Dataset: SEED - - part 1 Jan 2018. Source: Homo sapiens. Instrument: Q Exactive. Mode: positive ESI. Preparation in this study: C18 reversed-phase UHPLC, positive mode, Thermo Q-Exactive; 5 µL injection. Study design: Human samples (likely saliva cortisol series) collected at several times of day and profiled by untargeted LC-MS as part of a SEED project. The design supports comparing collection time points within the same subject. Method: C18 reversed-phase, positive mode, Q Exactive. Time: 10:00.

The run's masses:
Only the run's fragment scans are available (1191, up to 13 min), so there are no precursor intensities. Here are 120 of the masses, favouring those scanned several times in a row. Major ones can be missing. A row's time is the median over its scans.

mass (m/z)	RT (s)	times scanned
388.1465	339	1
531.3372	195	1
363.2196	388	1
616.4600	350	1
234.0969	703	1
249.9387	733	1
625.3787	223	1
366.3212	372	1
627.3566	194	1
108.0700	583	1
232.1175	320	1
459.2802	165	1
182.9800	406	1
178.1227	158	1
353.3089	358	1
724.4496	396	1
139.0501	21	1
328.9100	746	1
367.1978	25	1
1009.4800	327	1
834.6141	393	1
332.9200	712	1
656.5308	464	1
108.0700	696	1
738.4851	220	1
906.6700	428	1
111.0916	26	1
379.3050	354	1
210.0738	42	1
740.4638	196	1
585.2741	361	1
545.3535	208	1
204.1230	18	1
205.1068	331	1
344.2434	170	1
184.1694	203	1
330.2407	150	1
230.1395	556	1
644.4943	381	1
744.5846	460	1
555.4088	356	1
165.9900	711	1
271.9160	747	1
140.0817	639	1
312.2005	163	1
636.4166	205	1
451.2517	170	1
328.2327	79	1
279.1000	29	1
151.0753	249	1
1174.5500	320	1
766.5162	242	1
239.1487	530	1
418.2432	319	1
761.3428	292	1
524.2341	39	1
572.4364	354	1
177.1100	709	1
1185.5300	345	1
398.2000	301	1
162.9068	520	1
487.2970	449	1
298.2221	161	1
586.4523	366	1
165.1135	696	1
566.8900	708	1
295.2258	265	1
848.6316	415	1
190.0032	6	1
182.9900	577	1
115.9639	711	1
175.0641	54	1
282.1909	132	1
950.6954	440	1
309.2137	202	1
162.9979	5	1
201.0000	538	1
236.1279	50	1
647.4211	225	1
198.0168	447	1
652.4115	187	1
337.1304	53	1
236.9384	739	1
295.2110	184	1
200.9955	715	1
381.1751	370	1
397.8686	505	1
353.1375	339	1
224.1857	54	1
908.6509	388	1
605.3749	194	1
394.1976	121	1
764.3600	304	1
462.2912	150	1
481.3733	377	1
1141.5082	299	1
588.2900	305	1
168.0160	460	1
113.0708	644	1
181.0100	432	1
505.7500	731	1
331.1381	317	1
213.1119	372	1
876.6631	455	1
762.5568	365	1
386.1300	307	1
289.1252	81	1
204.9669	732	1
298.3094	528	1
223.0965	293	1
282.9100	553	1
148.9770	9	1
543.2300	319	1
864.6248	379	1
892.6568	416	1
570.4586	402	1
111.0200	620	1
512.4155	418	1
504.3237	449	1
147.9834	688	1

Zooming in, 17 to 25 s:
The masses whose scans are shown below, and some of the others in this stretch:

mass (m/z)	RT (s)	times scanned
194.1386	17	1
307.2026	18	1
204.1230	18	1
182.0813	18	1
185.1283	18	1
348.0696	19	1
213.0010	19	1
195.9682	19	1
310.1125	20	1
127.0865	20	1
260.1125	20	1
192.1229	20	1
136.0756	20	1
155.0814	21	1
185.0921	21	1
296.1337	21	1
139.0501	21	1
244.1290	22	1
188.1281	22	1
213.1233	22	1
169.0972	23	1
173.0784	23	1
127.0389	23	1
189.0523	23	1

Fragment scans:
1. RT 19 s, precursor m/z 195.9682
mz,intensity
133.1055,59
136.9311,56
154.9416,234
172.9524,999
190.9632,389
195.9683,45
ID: Reads as inorganic or metal-containing ion.

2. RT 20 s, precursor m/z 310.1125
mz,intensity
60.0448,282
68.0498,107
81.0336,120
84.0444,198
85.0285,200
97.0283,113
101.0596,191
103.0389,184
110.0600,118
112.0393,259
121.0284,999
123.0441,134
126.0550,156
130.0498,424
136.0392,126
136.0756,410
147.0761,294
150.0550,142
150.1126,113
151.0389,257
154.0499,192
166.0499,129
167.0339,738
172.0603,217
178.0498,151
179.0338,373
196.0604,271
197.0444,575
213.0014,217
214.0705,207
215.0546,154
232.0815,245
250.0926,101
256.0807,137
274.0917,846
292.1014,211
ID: [M+H]+ of C11H19NO9; best candidate, uncertain: N-acetylneuraminate, CC(=O)NC1C(O)CC(O)(C(=O)O)OC1C(O)C(O)CO.
Structure candidates for C11H19NO9 [M+H]+, most likely first:
- 66% N-acetylneuraminate, CC(=O)NC1C(O)CC(O)(C(=O)O)OC1C(O)C(O)CO
- 6% Aceneuramic acid, CC(=O)NC(C(O)CC(=O)C(=O)O)C(O)C(O)C(O)CO
- 28% not listed
Assigned peaks:
- 292.1014 = C11H18NO8+ loss of H2O
- 274.0917 = C11H16NO7+ loss of 2 H2O
- 256.0807 = C11H14NO6+ loss of 3 H2O
- 250.0926 = C9H16NO7+ loss of C2H4O2
- 232.0815 = C9H14NO6+ loss of C2H6O3
- 215.0546 = C9H11O6+
- 214.0705 = C9H12NO5+
- 197.0444 = C9H9O5+
- 196.0604 = C9H10NO4+
- 179.0338 = C9H7O4+
- 178.0498 = C9H8NO3+
- 172.0603 = C7H10NO4+
- 167.0339 = C8H7O4+
- 166.0499 = C8H8NO3+
- 154.0499 = C7H8NO3+
- 151.0389 = C8H7O3+
- 150.1126 = C6H16NO3+
- 150.0550 = C8H8NO2+
- 136.0756 = C8H10NO+
- 136.0392 = C7H6NO2+
- 130.0498 = C5H8NO3+
- 126.0550 = C6H8NO2+
- 123.0441 = C7H7O2+
- 121.0284 = C7H5O2+
- 112.0393 = C5H6NO2+
- 110.0600 = C6H8NO+
- 103.0389 = C4H7O3+
- 101.0596 = C5H9O2+
- 97.0283 = C5H5O2+
- 85.0285 = C4H5O2+
- 84.0444 = C4H6NO+
- 81.0336 = C5H5O+
- 68.0498 = C4H6N+
- 60.0448 = C2H6NO+

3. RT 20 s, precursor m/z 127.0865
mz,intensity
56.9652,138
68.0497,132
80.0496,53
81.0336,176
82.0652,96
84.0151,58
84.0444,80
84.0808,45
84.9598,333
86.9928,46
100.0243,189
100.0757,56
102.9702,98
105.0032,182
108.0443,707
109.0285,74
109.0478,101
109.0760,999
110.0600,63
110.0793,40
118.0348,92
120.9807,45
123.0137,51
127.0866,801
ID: C6H11N2O+; most likely C6H10N2O as [M+H]+. No structure assigned.

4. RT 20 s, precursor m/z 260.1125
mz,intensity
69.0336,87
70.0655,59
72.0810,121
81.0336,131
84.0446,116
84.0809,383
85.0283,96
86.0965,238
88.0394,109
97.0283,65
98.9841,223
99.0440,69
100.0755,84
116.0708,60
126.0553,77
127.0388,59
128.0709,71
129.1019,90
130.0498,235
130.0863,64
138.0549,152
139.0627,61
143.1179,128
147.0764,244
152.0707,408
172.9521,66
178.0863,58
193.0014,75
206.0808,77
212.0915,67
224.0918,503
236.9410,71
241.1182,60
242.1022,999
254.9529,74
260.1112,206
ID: C11H18NO6+; most likely C11H17NO6 as [M+H]+. No structure assigned.
Assigned peaks:
- 260.1112 = C11H18NO6+ precursor
- 242.1022 = C11H16NO5+ loss of H2O
- 224.0918 = C11H14NO4+ loss of 2 H2O
- 212.0915 = C10H14NO4+ loss of CH4O2
- 206.0808 = C11H12NO3+ loss of 3 H2O
- 178.0863 = C10H12NO2+
- 152.0707 = C8H10NO2+
- 138.0549 = C7H8NO2+
- 130.0863 = C6H12NO2+
- 130.0498 = C5H8NO3+
- 128.0709 = C6H10NO2+
- 127.0388 = C6H7O3+
- 126.0553 = C6H8NO2+
- 116.0708 = C5H10NO2+
- 100.0755 = C5H10NO+
- 99.0440 = C5H7O2+
- 97.0283 = C5H5O2+
- 88.0394 = C3H6NO2+
- 86.0965 = C5H12N+
- 85.0283 = C4H5O2+
- 84.0809 = C5H10N+
- 84.0446 = C4H6NO+
- 81.0336 = C5H5O+
- 72.0810 = C4H10N+
- 70.0655 = C4H8N+
- 69.0336 = C4H5O+

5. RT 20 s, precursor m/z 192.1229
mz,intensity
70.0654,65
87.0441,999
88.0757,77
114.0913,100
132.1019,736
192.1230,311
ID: The ion is C8H18NO4+. Class: Carboxylic acids and derivatives.
Assigned peaks:
- 192.1230 = C8H18NO4+ precursor
- 132.1019 = C6H14NO2+ loss of C2H4O2
- 114.0913 = C6H12NO+ loss of C2H6O3
- 88.0757 = C4H10NO+
- 87.0441 = C4H7O2+
- 70.0654 = C4H8N+

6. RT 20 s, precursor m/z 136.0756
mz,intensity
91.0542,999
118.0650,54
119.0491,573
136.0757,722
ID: The ion is C8H10NO+. Possibly formed in the source.
Assigned peaks:
- 136.0757 = C8H10NO+ precursor
- 119.0491 = C8H7O+ loss of NH3
- 118.0650 = C8H8N+ loss of H2O
- 91.0542 = C7H7+ loss of CH3NO

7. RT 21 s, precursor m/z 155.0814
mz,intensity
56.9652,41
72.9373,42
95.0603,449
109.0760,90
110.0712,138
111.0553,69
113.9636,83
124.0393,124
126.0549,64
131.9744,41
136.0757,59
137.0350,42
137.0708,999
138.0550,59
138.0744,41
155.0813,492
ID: C7H11N2O2+; most likely C7H10N2O2 as [M+H]+. No structure assigned.
Structure candidates for C7H10N2O2 [M+H]+, most likely first:
- 13% 3-(1-methylimidazol-4-yl)propanoic acid, Cn1cnc(CCC(=O)O)c1
- 87% not listed
Assigned peaks:
- 155.0813 = C7H11N2O2+ precursor
- 138.0550 = C7H8NO2+ loss of NH3
- 137.0708 = C7H9N2O+ loss of H2O
- 126.0549 = C6H8NO2+ loss of CH3N
- 124.0393 = C6H6NO2+ loss of CH5N
- 111.0553 = C5H7N2O+ loss of C2H4O
- 109.0760 = C6H9N2+ loss of CH2O2
- 95.0603 = C5H7N2+ loss of C2H4O2

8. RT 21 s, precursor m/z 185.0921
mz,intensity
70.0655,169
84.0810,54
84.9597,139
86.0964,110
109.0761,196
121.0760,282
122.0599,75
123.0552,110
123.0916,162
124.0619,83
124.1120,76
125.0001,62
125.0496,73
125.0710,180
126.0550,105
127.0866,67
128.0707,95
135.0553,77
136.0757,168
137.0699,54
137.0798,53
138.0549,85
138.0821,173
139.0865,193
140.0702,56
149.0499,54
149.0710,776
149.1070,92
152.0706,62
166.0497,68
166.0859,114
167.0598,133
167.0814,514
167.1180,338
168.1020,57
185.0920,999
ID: C8H13N2O3+; most likely C8H12N2O3 as [M+H]+. No structure assigned.
Assigned peaks:
- 185.0920 = C8H13N2O3+ precursor
- 167.0814 = C8H11N2O2+ loss of H2O
- 149.0710 = C8H9N2O+ loss of 2 H2O
- 140.0702 = C7H10NO2+ loss of CH3NO
- 139.0865 = C7H11N2O+ loss of CH2O2
- 138.0549 = C7H8NO2+ loss of CH5NO
- 135.0553 = C7H7N2O+
- 128.0707 = C6H10NO2+ loss of C2H3NO
- 127.0866 = C6H11N2O+ loss of C2H2O2
- 126.0550 = C6H8NO2+ loss of C2H5NO
- 125.0710 = C6H9N2O+ loss of C2H4O2
- 123.0916 = C7H11N2+ loss of CH2O3
- 123.0552 = C6H7N2O+ loss of C2H6O2
- 122.0599 = C7H8NO+ loss of CH5NO2
- 121.0760 = C7H9N2+ loss of CH2O2 + H2O
- 109.0761 = C6H9N2+ loss of C2H4O3
- 86.0964 = C5H12N+ loss of C3HNO3
- 84.0810 = C5H10N+
- 70.0655 = C4H8N+

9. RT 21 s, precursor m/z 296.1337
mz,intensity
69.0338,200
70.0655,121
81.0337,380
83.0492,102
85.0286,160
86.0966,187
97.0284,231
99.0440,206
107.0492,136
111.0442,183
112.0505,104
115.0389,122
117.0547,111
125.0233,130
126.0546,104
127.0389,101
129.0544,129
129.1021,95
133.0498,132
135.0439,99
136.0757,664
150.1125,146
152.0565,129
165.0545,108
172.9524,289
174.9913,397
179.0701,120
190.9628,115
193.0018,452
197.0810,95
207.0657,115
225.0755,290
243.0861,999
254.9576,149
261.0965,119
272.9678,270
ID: The ion is C11H22NO8+.
Assigned peaks:
- 261.0965 = C11H17O7+ loss of H2O + NH3
- 243.0861 = C11H15O6+ loss of 2 H2O + NH3
- 225.0755 = C11H13O5+
- 207.0657 = C11H11O4+
- 197.0810 = C10H13O4+
- 179.0701 = C10H11O3+
- 165.0545 = C9H9O3+
- 150.1125 = C6H16NO3+
- 135.0439 = C8H7O2+
- 133.0498 = C5H9O4+
- 129.0544 = C6H9O3+
- 127.0389 = C6H7O3+
- 125.0233 = C6H5O3+
- 117.0547 = C5H9O3+
- 115.0389 = C5H7O3+
- 111.0442 = C6H7O2+
- 107.0492 = C7H7O+
- 99.0440 = C5H7O2+
- 97.0284 = C5H5O2+
- 85.0286 = C4H5O2+
- 83.0492 = C5H7O+
- 81.0337 = C5H5O+
- 69.0338 = C4H5O+

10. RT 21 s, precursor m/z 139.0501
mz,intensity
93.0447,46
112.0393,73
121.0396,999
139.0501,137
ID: [M+H]+ of C6H6N2O2, probably Urocanic acid, O=C(O)C=Cc1cnc[nH]1. Class: Azoles.
Structure candidates for C6H6N2O2 [M+H]+, most likely first:
- 88% Urocanic acid, O=C(O)C=Cc1cnc[nH]1
- 12% not listed
Assigned peaks:
- 139.0501 = C6H7N2O2+ precursor
- 121.0396 = C6H5N2O+ loss of H2O
- 112.0393 = C5H6NO2+ loss of HCN
- 93.0447 = C5H5N2+ loss of CH2O2

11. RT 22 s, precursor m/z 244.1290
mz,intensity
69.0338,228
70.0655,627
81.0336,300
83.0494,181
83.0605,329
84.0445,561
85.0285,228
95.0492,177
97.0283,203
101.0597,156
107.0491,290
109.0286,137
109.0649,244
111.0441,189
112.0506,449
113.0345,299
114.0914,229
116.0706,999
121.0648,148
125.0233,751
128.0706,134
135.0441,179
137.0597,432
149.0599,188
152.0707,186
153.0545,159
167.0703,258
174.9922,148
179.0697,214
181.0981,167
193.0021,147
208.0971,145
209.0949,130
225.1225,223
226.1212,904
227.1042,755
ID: [M+H]+ of C10H17N3O4; a weak lead is glutaminylproline, NC(=O)CCC(N)C(=O)N1CCCC1C(=O)O or something close to it. Class: Carboxylic acids and derivatives.
Assigned peaks:
- 181.0981 = C9H13N2O2+ loss of CH5NO2
- 167.0703 = C9H11O3+ loss of CH7N3O
- 153.0545 = C8H9O3+ loss of C2H9N3O
- 152.0707 = C8H10NO2+ loss of C2H8N2O2
- 149.0599 = C9H9O2+
- 137.0597 = C8H9O2+
- 135.0441 = C8H7O2+
- 128.0706 = C6H10NO2+
- 125.0233 = C6H5O3+
- 121.0648 = C8H9O+
- 116.0706 = C5H10NO2+
- 114.0914 = C6H12NO+
- 113.0345 = C4H5N2O2+
- 112.0506 = C4H6N3O+
- 111.0441 = C6H7O2+
- 109.0649 = C7H9O+
- 109.0286 = C6H5O2+
- 107.0491 = C7H7O+
- 101.0597 = C5H9O2+
- 97.0283 = C5H5O2+
- 95.0492 = C6H7O+
- 85.0285 = C4H5O2+
- 84.0445 = C4H6NO+
- 83.0605 = C4H7N2+
- 83.0494 = C5H7O+
- 81.0336 = C5H5O+
- 70.0655 = C4H8N+
- 69.0338 = C4H5O+

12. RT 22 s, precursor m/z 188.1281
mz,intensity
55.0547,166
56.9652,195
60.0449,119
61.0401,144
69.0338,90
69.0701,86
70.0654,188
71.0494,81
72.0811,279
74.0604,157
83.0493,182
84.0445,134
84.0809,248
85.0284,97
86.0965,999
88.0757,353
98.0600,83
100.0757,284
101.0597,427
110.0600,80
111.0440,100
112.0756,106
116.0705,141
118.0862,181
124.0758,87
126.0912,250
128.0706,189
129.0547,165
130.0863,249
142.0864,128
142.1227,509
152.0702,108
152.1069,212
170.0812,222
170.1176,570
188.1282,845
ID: C9H18NO3+; most likely C9H17NO3 as [M+H]+. No structure assigned.
Assigned peaks:
- 188.1282 = C9H18NO3+ precursor
- 170.1176 = C9H16NO2+ loss of H2O
- 152.1069 = C9H14NO+ loss of 2 H2O
- 142.1227 = C8H16NO+ loss of CH2O2
- 142.0864 = C7H12NO2+ loss of C2H6O
- 130.0863 = C6H12NO2+ loss of C3H6O
- 129.0547 = C6H9O3+ loss of C3H9N
- 128.0706 = C6H10NO2+ loss of C3H8O
- 126.0912 = C7H12NO+ loss of C2H6O2
- 124.0758 = C7H10NO+
- 118.0862 = C5H12NO2+ loss of C4H6O
- 116.0705 = C5H10NO2+ loss of C4H8O
- 112.0756 = C6H10NO+ loss of C3H8O2
- 111.0440 = C6H7O2+
- 110.0600 = C6H8NO+
- 101.0597 = C5H9O2+ loss of C4H9NO
- 100.0757 = C5H10NO+ loss of C4H8O2
- 98.0600 = C5H8NO+ loss of C4H10O2
- 88.0757 = C4H10NO+
- 86.0965 = C5H12N+
- 85.0284 = C4H5O2+
- 84.0809 = C5H10N+
- 84.0445 = C4H6NO+
- 83.0493 = C5H7O+
- 74.0604 = C3H8NO+
- 72.0811 = C4H10N+
- 71.0494 = C4H7O+
- 70.0654 = C4H8N+
- 69.0701 = C5H9+
- 69.0338 = C4H5O+
- 60.0449 = C2H6NO+
- 55.0547 = C4H7+

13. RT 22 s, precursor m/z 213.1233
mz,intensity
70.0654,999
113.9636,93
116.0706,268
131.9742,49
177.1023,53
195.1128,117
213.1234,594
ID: The ion is C10H17N2O3+. Class: Carboxylic acids and derivatives.
Assigned peaks:
- 213.1234 = C10H17N2O3+ precursor
- 195.1128 = C10H15N2O2+ loss of H2O
- 177.1023 = C10H13N2O+ loss of 2 H2O
- 116.0706 = C5H10NO2+ loss of C5H7NO
- 70.0654 = C4H8N+

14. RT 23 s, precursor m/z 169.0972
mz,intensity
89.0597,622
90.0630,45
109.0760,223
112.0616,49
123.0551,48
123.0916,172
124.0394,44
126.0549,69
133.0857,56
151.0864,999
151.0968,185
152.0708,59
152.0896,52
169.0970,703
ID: C8H13N2O2+; most likely C8H12N2O2 as [M+H]+. No structure assigned.
Assigned peaks:
- 169.0970 = C8H13N2O2+ precursor
- 152.0708 = C8H10NO2+ loss of NH3
- 151.0864 = C8H11N2O+ loss of H2O
- 126.0549 = C6H8NO2+ loss of C2H5N
- 124.0394 = C6H6NO2+ loss of C2H7N
- 123.0916 = C7H11N2+ loss of CH2O2
- 123.0551 = C6H7N2O+ loss of C2H6O
- 109.0760 = C6H9N2+ loss of C2H4O2

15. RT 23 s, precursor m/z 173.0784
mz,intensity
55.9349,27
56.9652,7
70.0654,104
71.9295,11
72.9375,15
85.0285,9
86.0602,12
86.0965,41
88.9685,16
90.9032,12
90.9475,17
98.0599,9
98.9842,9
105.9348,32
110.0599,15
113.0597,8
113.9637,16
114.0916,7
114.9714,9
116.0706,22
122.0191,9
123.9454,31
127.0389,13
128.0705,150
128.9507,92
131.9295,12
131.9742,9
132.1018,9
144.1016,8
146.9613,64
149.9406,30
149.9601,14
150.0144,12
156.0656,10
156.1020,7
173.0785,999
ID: Reads as inorganic or metal-containing ion. This scan alone may not settle the call.

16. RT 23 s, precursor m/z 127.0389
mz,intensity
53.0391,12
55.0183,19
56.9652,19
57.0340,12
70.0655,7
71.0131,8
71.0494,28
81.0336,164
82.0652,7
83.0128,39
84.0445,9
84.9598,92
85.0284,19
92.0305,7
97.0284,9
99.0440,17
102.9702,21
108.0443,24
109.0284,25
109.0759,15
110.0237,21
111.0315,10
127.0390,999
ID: The ion is C6H7O3+. Class: Pyrans.
Assigned peaks:
- 127.0390 = C6H7O3+ precursor
- 109.0284 = C6H5O2+ loss of H2O
- 99.0440 = C5H7O2+ loss of CO
- 97.0284 = C5H5O2+ loss of CH2O
- 85.0284 = C4H5O2+ loss of C2H2O
- 83.0128 = C4H3O2+ loss of C2H4O
- 81.0336 = C5H5O+ loss of CH2O2
- 71.0494 = C4H7O+ loss of C2O2
- 71.0131 = C3H3O2+ loss of C3H4O
- 57.0340 = C3H5O+ loss of C3H2O2
- 55.0183 = C3H3O+ loss of C3H4O2
- 53.0391 = C4H5+ loss of C2H2O3

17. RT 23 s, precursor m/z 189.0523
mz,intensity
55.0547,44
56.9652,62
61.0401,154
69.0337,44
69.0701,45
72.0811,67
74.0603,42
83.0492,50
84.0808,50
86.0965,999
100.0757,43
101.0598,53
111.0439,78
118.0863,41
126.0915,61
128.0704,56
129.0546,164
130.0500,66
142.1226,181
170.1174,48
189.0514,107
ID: Low-mass fragments fit 130.0500 C5H8NO3+, 101.0598 C5H9O2+, 84.0808 C5H10N+, 72.0811 C4H10N+.

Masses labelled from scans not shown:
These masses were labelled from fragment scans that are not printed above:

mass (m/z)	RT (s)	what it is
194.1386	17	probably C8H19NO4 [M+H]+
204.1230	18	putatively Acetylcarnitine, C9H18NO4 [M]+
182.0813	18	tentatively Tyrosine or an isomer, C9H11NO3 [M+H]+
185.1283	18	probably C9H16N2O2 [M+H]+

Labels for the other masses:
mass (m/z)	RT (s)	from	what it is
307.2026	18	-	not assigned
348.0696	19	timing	probably [M+K]+ of the molecule that gives 310.1125 (tentatively N-acetylneuraminate)
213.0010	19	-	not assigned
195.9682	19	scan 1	probably an inorganic or metal-containing ion
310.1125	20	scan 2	tentatively N-acetylneuraminate, C11H19NO9 [M+H]+
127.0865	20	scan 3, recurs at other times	probably C6H10N2O [M+H]+ (perhaps background, or a peak's tail)
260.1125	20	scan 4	probably C11H17NO6 [M+H]+
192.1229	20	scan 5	C8H18NO4+
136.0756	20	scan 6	C8H10NO+
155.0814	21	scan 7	probably C7H10N2O2 [M+H]+
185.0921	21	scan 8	probably C8H12N2O3 [M+H]+
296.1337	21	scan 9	C11H22NO8+
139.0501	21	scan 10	likely Urocanic acid, C6H6N2O2 [M+H]+
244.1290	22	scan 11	tentatively glutaminylproline or an isomer, C10H17N3O4 [M+H]+
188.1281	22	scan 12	probably C9H17NO3 [M+H]+
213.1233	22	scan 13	C10H17N2O3+
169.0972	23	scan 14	probably C8H12N2O2 [M+H]+
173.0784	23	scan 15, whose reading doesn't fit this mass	not assigned
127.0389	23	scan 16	C6H7O3+
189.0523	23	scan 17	not assigned

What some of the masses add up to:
- At 20 s, 2 masses probably come from one molecule, tentatively N-acetylneuraminate (C11H19NO9): 310.1125 [M+H]+ and 348.0696 [M+K]+.